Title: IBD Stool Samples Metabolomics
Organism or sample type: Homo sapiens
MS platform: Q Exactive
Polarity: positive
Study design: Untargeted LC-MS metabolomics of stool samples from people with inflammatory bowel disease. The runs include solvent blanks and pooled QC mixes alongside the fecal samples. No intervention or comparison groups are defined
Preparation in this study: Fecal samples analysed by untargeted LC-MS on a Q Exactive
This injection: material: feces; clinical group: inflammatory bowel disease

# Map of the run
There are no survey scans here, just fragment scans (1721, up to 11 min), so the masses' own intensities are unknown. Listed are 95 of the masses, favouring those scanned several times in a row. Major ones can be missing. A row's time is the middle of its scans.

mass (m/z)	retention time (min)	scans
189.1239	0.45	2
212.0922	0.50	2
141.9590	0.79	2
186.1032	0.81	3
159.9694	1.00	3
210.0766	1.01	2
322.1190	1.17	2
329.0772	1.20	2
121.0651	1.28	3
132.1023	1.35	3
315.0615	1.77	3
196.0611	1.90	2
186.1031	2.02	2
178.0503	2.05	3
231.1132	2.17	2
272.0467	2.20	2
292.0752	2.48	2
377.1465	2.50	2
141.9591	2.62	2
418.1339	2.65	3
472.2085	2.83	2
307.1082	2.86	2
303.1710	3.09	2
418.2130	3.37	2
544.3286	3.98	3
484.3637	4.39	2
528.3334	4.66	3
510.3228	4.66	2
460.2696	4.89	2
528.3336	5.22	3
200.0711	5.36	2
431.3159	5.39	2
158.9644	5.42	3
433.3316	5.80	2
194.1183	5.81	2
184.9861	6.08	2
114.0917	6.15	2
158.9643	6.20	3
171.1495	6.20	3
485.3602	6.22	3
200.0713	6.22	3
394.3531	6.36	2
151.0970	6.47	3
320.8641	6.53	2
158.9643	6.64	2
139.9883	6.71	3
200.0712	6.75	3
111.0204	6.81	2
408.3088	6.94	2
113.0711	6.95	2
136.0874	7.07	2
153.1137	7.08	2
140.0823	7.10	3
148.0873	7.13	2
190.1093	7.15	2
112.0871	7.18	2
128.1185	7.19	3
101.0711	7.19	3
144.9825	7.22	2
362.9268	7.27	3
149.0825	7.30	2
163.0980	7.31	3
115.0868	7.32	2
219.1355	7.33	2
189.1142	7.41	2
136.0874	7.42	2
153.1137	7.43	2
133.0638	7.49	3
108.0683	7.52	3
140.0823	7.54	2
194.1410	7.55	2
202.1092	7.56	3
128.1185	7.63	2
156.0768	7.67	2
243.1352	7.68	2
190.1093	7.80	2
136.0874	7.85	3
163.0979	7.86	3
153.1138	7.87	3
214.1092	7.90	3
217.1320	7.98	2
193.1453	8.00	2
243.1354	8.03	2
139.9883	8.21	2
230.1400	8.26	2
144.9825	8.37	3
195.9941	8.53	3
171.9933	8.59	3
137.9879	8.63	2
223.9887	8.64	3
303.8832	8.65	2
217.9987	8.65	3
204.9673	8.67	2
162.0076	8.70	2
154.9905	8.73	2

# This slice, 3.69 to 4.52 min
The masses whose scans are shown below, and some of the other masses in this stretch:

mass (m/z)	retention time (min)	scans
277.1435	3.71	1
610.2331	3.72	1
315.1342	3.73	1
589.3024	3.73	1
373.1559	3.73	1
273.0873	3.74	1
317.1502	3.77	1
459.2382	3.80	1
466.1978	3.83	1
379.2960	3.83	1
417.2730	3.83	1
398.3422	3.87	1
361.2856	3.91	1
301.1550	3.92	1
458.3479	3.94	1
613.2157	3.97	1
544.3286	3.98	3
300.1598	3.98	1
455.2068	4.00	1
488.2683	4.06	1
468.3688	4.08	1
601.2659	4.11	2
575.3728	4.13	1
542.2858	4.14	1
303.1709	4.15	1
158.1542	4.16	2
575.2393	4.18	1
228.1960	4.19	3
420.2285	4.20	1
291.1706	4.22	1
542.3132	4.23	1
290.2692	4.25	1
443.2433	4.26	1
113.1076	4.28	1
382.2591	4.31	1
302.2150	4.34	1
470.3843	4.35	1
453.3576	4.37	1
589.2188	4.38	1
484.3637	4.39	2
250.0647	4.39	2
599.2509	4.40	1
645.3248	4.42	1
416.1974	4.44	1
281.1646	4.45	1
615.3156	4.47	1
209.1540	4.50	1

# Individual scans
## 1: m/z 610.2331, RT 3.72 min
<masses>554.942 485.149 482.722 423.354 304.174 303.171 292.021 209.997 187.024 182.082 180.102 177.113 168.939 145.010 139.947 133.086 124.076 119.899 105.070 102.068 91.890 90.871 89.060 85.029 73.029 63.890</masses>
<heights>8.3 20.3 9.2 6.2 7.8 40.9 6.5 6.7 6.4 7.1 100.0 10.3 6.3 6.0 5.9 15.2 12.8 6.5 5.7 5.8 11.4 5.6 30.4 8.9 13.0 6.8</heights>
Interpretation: By mass alone: 133.086 C6H13O3+, 124.076 C7H10NO+, 105.070 C8H9+, 89.060 C4H9O2+, 85.029 C4H5O2+, 73.029 C3H5O2+. Possible markers: 133.086 (polyethylene glycol unit), 89.060 (polyethylene glycol unit).

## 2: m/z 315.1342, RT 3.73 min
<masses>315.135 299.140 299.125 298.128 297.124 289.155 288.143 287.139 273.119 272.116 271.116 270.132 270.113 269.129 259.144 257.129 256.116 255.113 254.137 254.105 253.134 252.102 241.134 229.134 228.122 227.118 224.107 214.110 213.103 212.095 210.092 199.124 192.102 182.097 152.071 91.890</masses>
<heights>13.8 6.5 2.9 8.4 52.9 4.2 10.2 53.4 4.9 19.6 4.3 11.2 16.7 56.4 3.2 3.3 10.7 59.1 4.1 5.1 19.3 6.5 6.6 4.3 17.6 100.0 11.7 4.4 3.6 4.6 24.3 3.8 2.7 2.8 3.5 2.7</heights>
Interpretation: Likely formula C17H18N2O4 ([M+H]+, ion C17H19N2O4+). Estimated probability 0.96. Class: Tetrapyrroles and derivatives.
Fragment ions: 315.135: C17H19N2O4+ precursor | 297.124: C17H17N2O3+ | 287.139: C16H19N2O3+ | 272.116: C15H16N2O3+• | 270.113: C16H16NO3+ | 269.129: C16H17N2O2+ | 255.113: C15H15N2O2+ | 253.134: C16H17N2O+ | 252.102: C16H14NO2+ | 241.134: C15H17N2O+ | 229.134: C14H17N2O+ | 227.118: C14H15N2O+ | 224.107: C15H14NO+ | 210.092: C14H12NO+
Possible structures for C17H18N2O4 [M+H]+ (probability): C=CC1=C(C)C(=O)NC1=Cc1[nH]c(C=O)c(CCC(=O)O)c1C 18% | C=CC1=C(C)C(=Cc2[nH]c(C=O)c(CCC(=O)O)c2C)NC1=O 9% | none of these 73%

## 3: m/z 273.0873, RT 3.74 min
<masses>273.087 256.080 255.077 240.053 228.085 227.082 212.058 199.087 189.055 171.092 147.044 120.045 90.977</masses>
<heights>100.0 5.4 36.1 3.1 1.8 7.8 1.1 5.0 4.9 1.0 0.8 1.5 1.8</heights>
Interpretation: Likely formula C14H12N2O4 ([M+H]+, ion C14H13N2O4+). Estimated probability 0.90.
Fragment ions: 273.087: C14H13N2O4+ precursor | 255.077: C14H11N2O3+ | 227.082: C13H11N2O2+ | 199.087: C12H11N2O+ | 189.055: C11H9O3+ | 120.045: C7H6NO+

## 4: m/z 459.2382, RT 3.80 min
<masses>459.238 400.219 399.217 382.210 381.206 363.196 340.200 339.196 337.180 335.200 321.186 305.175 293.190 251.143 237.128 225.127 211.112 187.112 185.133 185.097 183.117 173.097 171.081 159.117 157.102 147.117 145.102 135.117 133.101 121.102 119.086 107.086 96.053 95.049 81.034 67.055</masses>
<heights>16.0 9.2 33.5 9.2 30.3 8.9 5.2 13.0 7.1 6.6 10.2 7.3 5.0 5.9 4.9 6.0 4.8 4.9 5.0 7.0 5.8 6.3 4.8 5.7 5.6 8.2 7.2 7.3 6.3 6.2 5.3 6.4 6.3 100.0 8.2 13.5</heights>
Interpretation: Composition C26H35O7+; not identified further. Estimated probability 1.00.
Fragment ions: 459.238: C26H35O7+ precursor | 399.217: C24H31O5+ | 381.206: C24H29O4+ | 363.196: C24H27O3+ | 339.196: C22H27O3+ | 337.180: C22H25O3+ | 335.200: C23H27O2+ | 321.186: C22H25O2+ | 305.175: C18H25O4+ | 293.190: C21H25O+ | 251.143: C18H19O+ | 237.128: C17H17O+ | 225.127: C16H17O+ | 211.112: C15H15O+ | 187.112: C13H15O+ | 185.133: C14H17+ | 185.097: C13H13O+ | 183.117: C14H15+ | 173.097: C12H13O+ | 171.081: C12H11O+ | 159.117: C12H15+ | 157.102: C12H13+ | 147.117: C11H15+ | 145.102: C11H13+ | 135.117: C10H15+ | 133.101: C10H13+ | 121.102: C9H13+ | 119.086: C9H11+ | 107.086: C8H11+ | 95.049: C6H7O+ | 81.034: C5H5O+ | 67.055: C5H7+

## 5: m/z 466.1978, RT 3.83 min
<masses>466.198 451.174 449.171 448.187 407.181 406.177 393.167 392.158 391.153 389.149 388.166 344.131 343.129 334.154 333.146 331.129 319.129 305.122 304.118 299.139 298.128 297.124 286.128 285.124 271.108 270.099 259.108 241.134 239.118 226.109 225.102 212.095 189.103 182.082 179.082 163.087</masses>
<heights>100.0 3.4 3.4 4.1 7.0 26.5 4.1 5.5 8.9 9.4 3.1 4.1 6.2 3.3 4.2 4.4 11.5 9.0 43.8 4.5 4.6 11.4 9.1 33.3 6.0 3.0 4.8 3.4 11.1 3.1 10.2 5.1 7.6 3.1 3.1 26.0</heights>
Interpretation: Likely formula C25H27N3O6 ([M+H]+, ion C25H28N3O6+). Estimated probability 0.96. Class: Tetrapyrroles and derivatives.
Fragment ions: 466.198: C25H28N3O6+ precursor | 449.171: C25H25N2O6+ | 448.187: C25H26N3O5+ | 406.177: C23H24N3O4+ | 391.153: C22H21N3O4+• | 388.166: C23H22N3O3+ | 343.129: C18H19N2O5+ | 333.146: C17H21N2O5+ | 331.129: C17H19N2O5+ | 319.129: C16H19N2O5+ | 304.118: C16H18NO5+ | 299.139: C17H19N2O3+ | 297.124: C17H17N2O3+ | 285.124: C16H17N2O3+ | 271.108: C15H15N2O3+ | 259.108: C14H15N2O3+ | 241.134: C15H17N2O+ | 239.118: C15H15N2O+ | 225.102: C14H13N2O+ | 212.095: C13H12N2O+• | 189.103: C11H13N2O+ | 182.082: C9H12NO3+ | 179.082: C9H11N2O2+ | 163.087: C9H11N2O+
Possible structures for C25H27N3O6 [M+H]+ (probability): Uroerythrin, C=CC1=C(C)C(=O)N=C1C=c1[nH]c(=Cc2[nH]c(O)c(C)c2CCC(=O)O)c(CCC(=O)O)c1C 29% | C=CC1=C(C)C(=Cc2[nH]c(C=C3NC(=O)C(C)=C3CCC(=O)O)c(CCC(=O)O)c2C)NC1=O 25% | none of these 46%

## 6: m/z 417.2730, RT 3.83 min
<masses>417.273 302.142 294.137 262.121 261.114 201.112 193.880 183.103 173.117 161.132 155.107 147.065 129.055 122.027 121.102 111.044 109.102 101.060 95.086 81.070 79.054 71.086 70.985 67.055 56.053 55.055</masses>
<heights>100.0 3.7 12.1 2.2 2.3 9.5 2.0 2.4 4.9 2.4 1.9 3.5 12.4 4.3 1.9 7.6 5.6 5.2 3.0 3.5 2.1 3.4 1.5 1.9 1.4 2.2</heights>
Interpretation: Composition C22H38N2NaO4+; not identified further. This ion alone may not settle the call. Estimated probability 0.96.
Fragment ions: 417.273: C22H38N2NaO4+ precursor | 201.112: C10H17O4+ | 183.103: C10H15O3+ | 173.117: C9H17O3+ | 161.132: C12H17+ | 155.107: C9H15O2+ | 147.065: C6H11O4+ | 129.055: C6H9O3+ | 121.102: C9H13+ | 111.044: C6H7O2+ | 109.102: C8H13+ | 101.060: C5H9O2+ | 95.086: C7H11+ | 81.070: C6H9+ | 79.054: C6H7+ | 71.086: C5H11+ | 67.055: C5H7+ | 55.055: C4H7+

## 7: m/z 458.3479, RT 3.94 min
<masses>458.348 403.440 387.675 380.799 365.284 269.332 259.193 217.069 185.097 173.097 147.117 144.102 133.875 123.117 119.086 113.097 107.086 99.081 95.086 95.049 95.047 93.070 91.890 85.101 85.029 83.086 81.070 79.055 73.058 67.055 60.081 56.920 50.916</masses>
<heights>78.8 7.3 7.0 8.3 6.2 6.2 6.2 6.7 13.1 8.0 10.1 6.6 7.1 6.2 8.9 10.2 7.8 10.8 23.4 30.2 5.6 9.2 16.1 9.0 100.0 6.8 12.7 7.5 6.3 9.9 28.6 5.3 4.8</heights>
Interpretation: acylcarnitine; CAR 18:1;O2; C25H47NO6; [M+H]+.
Fragment ions: 458.348: C25H48NO6+ precursor | 185.097: C13H13O+ | 173.097: C12H13O+ | 147.117: C11H15+ | 144.102: C7H14NO2+ | 123.117: C9H15+ | 119.086: C9H11+ | 113.097: C7H13O+ | 107.086: C8H11+ | 99.081: C6H11O+ | 95.086: C7H11+ | 95.049: C6H7O+ | 93.070: C7H9+ | 85.101: C6H13+ | 85.029: C4H5O2+ | 83.086: C6H11+ | 81.070: C6H9+ | 79.055: C6H7+ | 67.055: C5H7+ | 60.081: C3H10N+

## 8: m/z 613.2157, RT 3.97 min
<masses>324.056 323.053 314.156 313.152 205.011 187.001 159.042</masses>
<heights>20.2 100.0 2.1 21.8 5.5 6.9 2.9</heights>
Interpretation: Level 4: C32H31F3N2O7 | [M+H]+.
Fragment ions: 205.011: C8H4F3O3+

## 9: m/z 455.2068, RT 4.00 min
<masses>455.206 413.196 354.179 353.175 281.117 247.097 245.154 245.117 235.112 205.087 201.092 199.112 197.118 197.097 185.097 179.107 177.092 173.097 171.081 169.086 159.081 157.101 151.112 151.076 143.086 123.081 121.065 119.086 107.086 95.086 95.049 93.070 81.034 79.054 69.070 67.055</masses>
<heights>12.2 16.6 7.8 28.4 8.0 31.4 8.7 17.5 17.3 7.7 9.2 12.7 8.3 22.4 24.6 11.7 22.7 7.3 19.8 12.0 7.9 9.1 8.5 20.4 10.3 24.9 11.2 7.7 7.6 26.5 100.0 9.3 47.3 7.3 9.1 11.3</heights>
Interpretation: Composition C26H31O7+; not identified further. Estimated probability 0.97.
Fragment ions: 455.206: C26H31O7+ precursor | 413.196: C24H29O6+ | 353.175: C22H25O4+ | 281.117: C18H17O3+ | 247.097: C14H15O4+ | 245.154: C16H21O2+ | 245.117: C15H17O3+ | 235.112: C17H15O+ | 205.087: C12H13O3+ | 201.092: C13H13O2+ | 199.112: C14H15O+ | 197.118: C11H17O3+ | 197.097: C14H13O+ | 185.097: C13H13O+ | 179.107: C11H15O2+ | 177.092: C11H13O2+ | 173.097: C12H13O+ | 171.081: C12H11O+ | 169.086: C9H13O3+ | 159.081: C11H11O+ | 157.101: C12H13+ | 151.112: C10H15O+ | 151.076: C9H11O2+ | 143.086: C11H11+ | 123.081: C8H11O+ | 121.065: C8H9O+ | 119.086: C9H11+ | 107.086: C8H11+ | 95.086: C7H11+ | 95.049: C6H7O+ | 93.070: C7H9+ | 81.034: C5H5O+ | 79.054: C6H7+ | 69.070: C5H9+ | 67.055: C5H7+

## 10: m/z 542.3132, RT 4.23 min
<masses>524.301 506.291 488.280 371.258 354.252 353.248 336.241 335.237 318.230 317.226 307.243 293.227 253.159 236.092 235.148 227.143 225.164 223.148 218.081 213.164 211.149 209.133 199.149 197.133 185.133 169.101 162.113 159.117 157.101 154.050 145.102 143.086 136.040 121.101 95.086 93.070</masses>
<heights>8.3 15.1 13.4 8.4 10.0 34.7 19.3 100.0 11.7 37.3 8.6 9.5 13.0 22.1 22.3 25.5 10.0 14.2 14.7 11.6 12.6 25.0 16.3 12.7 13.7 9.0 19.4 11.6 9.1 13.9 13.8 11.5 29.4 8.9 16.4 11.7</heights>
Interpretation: Best formula C28H47NO7S as [M+H]+; not identified further.
Fragment ions: 488.280: C25H44O7S+• | 371.258: C24H35O3+ | 293.227: C22H29+ | 253.159: C18H21O+ | 236.092: C12H14NO4+ | 235.148: C18H19+ | 227.143: C16H19O+ | 225.164: C17H21+ | 223.148: C17H19+ | 218.081: C12H12NO3+ | 213.164: C16H21+ | 211.149: C16H19+ | 209.133: C16H17+ | 199.149: C15H19+ | 197.133: C15H17+ | 185.133: C14H17+ | 169.101: C13H13+ | 162.113: C7H16NO3+ | 159.117: C12H15+ | 157.101: C12H13+ | 154.050: C7H8NO3+ | 145.102: C11H13+ | 143.086: C11H11+ | 136.040: C7H6NO2+ | 121.101: C9H13+ | 95.086: C7H11+ | 93.070: C7H9+

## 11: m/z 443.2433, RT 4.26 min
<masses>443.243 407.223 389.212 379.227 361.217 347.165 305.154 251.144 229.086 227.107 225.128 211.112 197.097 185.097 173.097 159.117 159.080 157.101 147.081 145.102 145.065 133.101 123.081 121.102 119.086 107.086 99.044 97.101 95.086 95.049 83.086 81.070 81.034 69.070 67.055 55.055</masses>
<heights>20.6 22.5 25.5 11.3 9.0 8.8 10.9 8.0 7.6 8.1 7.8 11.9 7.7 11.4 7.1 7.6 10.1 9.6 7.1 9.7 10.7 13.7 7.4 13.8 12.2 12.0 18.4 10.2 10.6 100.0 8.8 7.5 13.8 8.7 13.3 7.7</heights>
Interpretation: Composition C26H35O6+; not identified further. Estimated probability 1.00.
Fragment ions: 443.243: C26H35O6+ precursor | 407.223: C26H31O4+ | 389.212: C26H29O3+ | 379.227: C25H31O3+ | 361.217: C25H29O2+ | 347.165: C23H23O3+ | 251.144: C18H19O+ | 229.086: C14H13O3+ | 227.107: C15H15O2+ | 225.128: C16H17O+ | 211.112: C15H15O+ | 197.097: C14H13O+ | 185.097: C13H13O+ | 173.097: C12H13O+ | 159.117: C12H15+ | 159.080: C11H11O+ | 157.101: C12H13+ | 147.081: C10H11O+ | 145.102: C11H13+ | 145.065: C10H9O+ | 133.101: C10H13+ | 123.081: C8H11O+ | 121.102: C9H13+ | 119.086: C9H11+ | 107.086: C8H11+ | 99.044: C5H7O2+ | 97.101: C7H13+ | 95.086: C7H11+ | 95.049: C6H7O+ | 83.086: C6H11+ | 81.070: C6H9+ | 81.034: C5H5O+ | 69.070: C5H9+ | 67.055: C5H7+ | 55.055: C4H7+

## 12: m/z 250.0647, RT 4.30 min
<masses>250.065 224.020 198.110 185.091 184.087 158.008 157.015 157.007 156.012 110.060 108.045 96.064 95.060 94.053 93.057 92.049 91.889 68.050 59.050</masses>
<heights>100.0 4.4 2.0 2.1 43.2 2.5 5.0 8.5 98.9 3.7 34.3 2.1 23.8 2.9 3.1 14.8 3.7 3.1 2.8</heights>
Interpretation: [M+H]+, C11H11N3O2S, Nc1ccc(S(=O)(=O)Nc2ccccn2)cc1, Sulfapyridine [level 2]. (Benzenoids > Benzene and substituted derivatives).
Fragment ions: 250.065: C11H12N3O2S+ precursor | 184.087: C11H10N3+ | 157.007: C5H5N2O2S+ from *S(=O)(=O)Nc1ccccn1 | 156.012: C6H6NO2S+ from *S(=O)(=O)c1ccc(N)cc1 | 108.045: C6H6NO+ | 95.060: C5H7N2+ from *Nc1ccccn1 | 92.049: C6H6N+ from *c1ccc(N)cc1

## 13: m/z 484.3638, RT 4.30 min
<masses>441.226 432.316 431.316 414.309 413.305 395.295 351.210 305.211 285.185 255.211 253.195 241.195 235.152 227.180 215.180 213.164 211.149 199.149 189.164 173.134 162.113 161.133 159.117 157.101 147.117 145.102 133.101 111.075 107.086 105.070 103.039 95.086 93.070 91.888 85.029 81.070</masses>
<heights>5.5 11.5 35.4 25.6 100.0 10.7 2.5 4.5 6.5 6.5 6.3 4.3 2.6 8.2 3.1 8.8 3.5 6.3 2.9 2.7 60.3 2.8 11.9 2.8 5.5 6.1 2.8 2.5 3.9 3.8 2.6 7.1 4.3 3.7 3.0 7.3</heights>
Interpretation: Composition C27H50NO6+; not identified further. Estimated probability 0.99. Class: Steroids and steroid derivatives.
Fragment ions: 431.316: C27H43O4+ | 413.305: C27H41O3+ | 395.295: C27H39O2+ | 255.211: C19H27+ | 253.195: C19H25+ | 241.195: C18H25+ | 227.180: C17H23+ | 213.164: C16H21+ | 199.149: C15H19+ | 162.113: C7H16NO3+ | 159.117: C12H15+ | 147.117: C11H15+ | 145.102: C11H13+ | 95.086: C7H11+ | 93.070: C7H9+ | 81.070: C6H9+

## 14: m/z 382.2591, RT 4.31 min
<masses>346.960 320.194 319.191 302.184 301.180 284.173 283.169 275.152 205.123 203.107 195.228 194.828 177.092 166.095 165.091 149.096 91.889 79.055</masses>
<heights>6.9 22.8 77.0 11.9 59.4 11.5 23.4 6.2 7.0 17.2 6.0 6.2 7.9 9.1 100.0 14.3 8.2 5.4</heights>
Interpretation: Composition C21H36NO5+; not identified further. Estimated probability 0.99.
Fragment ions: 319.191: C19H27O4+ | 301.180: C19H25O3+ | 283.169: C19H23O2+ | 205.123: C13H17O2+ | 203.107: C13H15O2+ | 177.092: C11H13O2+ | 165.091: C10H13O2+ | 149.096: C10H13O+ | 79.055: C6H7+

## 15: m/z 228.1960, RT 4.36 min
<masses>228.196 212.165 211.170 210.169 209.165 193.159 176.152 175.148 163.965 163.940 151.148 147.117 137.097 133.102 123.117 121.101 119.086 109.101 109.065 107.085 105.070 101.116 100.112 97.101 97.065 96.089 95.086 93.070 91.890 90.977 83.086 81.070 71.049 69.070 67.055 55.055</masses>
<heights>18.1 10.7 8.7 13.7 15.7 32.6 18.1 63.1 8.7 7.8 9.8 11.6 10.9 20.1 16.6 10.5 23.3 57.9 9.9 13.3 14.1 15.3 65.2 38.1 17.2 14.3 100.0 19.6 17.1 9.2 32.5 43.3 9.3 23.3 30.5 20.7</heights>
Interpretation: Composition C13H26NO2+; not identified further. Estimated probability 1.00.
Fragment ions: 228.196: C13H26NO2+ precursor | 212.165: C12H22NO2+ | 211.170: C13H23O2+ | 193.159: C13H21O+ | 175.148: C13H19+ | 151.148: C11H19+ | 147.117: C11H15+ | 133.102: C10H13+ | 123.117: C9H15+ | 121.101: C9H13+ | 119.086: C9H11+ | 109.101: C8H13+ | 109.065: C7H9O+ | 107.085: C8H11+ | 105.070: C8H9+ | 100.112: C6H14N+ | 97.101: C7H13+ | 97.065: C6H9O+ | 95.086: C7H11+ | 93.070: C7H9+ | 83.086: C6H11+ | 81.070: C6H9+ | 71.049: C4H7O+ | 69.070: C5H9+ | 67.055: C5H7+ | 55.055: C4H7+

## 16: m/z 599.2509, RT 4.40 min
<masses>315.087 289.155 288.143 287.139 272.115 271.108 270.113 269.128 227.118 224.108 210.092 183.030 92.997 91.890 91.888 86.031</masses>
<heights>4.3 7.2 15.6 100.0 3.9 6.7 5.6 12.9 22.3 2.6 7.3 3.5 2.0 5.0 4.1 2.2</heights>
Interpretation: Ion formula probably C33H35N4O7+. Estimated probability 0.74.
Fragment ions: 315.087: C17H15O6+ | 289.155: C16H21N2O3+ | 287.139: C16H19N2O3+ | 271.108: C15H15N2O3+ | 270.113: C16H16NO3+ | 269.128: C16H17N2O2+ | 227.118: C14H15N2O+ | 210.092: C14H12NO+

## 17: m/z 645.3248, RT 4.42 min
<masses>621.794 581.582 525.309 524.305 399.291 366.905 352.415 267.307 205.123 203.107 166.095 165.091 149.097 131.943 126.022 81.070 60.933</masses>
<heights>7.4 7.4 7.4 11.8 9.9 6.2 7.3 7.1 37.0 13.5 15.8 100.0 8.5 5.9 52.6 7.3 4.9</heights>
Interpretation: By mass alone: 149.097 C10H13O+, 81.070 C6H9+.

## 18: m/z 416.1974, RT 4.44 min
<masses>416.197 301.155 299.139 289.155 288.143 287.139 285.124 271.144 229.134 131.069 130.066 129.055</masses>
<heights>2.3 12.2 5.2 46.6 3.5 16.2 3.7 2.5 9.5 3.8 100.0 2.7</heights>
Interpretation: Ranked ion formulas (unconfirmed): C25H26N3O3+, score 0.89. Top candidate: [M+H]+ of C25H25N3O3. If C25H26N3O3+: fragments: 301.155 C17H21N2O3+, 299.139 C17H19N2O3+, 289.155 C16H21N2O3+, 287.139 C16H19N2O3+, 229.134 C14H17N2O+, 130.066 C9H8N+.

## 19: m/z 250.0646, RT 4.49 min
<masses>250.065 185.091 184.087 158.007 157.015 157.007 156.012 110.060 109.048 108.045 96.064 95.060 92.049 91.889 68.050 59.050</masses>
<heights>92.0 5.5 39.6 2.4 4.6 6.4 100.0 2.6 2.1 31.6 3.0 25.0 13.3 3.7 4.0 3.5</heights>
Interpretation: Sulfapyridine, C11H11N3O2S, [M+H]+, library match (level 2). SMILES Nc1ccc(S(=O)(=O)Nc2ccccn2)cc1. (Benzenoids > Benzene and substituted derivatives).
Fragment ions: 250.065: C11H12N3O2S+ precursor | 184.087: C11H10N3+ | 157.007: C5H5N2O2S+ from *S(=O)(=O)Nc1ccccn1 | 156.012: C6H6NO2S+ from *S(=O)(=O)c1ccc(N)cc1 | 108.045: C6H6NO+ | 95.060: C5H7N2+ from *Nc1ccccn1 | 92.049: C6H6N+ from *c1ccc(N)cc1

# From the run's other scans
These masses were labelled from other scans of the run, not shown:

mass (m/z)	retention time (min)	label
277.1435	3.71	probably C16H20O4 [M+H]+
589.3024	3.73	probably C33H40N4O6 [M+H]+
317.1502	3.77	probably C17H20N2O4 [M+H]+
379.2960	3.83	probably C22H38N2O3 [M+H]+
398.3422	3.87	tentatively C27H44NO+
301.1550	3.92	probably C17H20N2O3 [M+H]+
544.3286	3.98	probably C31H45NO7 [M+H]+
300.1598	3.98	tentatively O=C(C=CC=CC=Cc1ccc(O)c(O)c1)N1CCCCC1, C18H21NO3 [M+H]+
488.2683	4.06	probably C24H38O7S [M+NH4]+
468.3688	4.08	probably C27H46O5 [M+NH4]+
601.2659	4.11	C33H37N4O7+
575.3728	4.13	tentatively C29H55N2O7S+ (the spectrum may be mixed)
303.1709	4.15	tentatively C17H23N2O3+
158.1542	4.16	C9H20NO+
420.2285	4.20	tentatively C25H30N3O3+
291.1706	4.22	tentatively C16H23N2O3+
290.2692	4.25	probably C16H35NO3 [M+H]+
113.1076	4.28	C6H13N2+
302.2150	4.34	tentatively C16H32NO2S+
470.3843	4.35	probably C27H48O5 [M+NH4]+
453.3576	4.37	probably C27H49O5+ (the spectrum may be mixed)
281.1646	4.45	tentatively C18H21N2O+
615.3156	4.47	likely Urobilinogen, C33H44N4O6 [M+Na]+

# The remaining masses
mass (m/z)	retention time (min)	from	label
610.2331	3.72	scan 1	not assigned
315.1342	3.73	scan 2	probably C17H18N2O4 [M+H]+
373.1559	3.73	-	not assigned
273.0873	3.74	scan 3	probably C14H12N2O4 [M+H]+
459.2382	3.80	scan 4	C26H35O7+
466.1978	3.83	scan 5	probably C25H27N3O6 [M+H]+
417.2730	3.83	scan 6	probably C22H38N2NaO4+
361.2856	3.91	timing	probably [M+H-H2O]+ of the molecule that gives 379.2960 (C22H38N2O3)
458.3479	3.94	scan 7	CAR 18:1;O2, C25H47NO6 [M+H]+
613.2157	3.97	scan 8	probably C32H31F3N2O7 [M+H]+
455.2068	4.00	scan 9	C26H31O7+
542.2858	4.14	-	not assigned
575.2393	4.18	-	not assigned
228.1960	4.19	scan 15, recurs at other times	C13H26NO2+ (perhaps background, or a peak's tail)
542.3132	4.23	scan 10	probably C28H47NO7S [M+H]+
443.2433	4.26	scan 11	C26H35O6+
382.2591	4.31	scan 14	C21H36NO5+
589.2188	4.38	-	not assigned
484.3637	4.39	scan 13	C27H50NO6+
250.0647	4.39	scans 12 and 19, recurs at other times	putatively Sulfapyridine, C11H11N3O2S [M+H]+, often an added standard (perhaps background, or a peak's tail)
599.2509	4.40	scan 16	tentatively C33H35N4O7+
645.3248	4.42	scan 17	not assigned
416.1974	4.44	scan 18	not assigned
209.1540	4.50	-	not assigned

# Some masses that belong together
- At 3.83 min, 2 masses probably come from one molecule, C22H38N2O3: 379.2960 [M+H]+ and 361.2856 [M+H-H2O]+.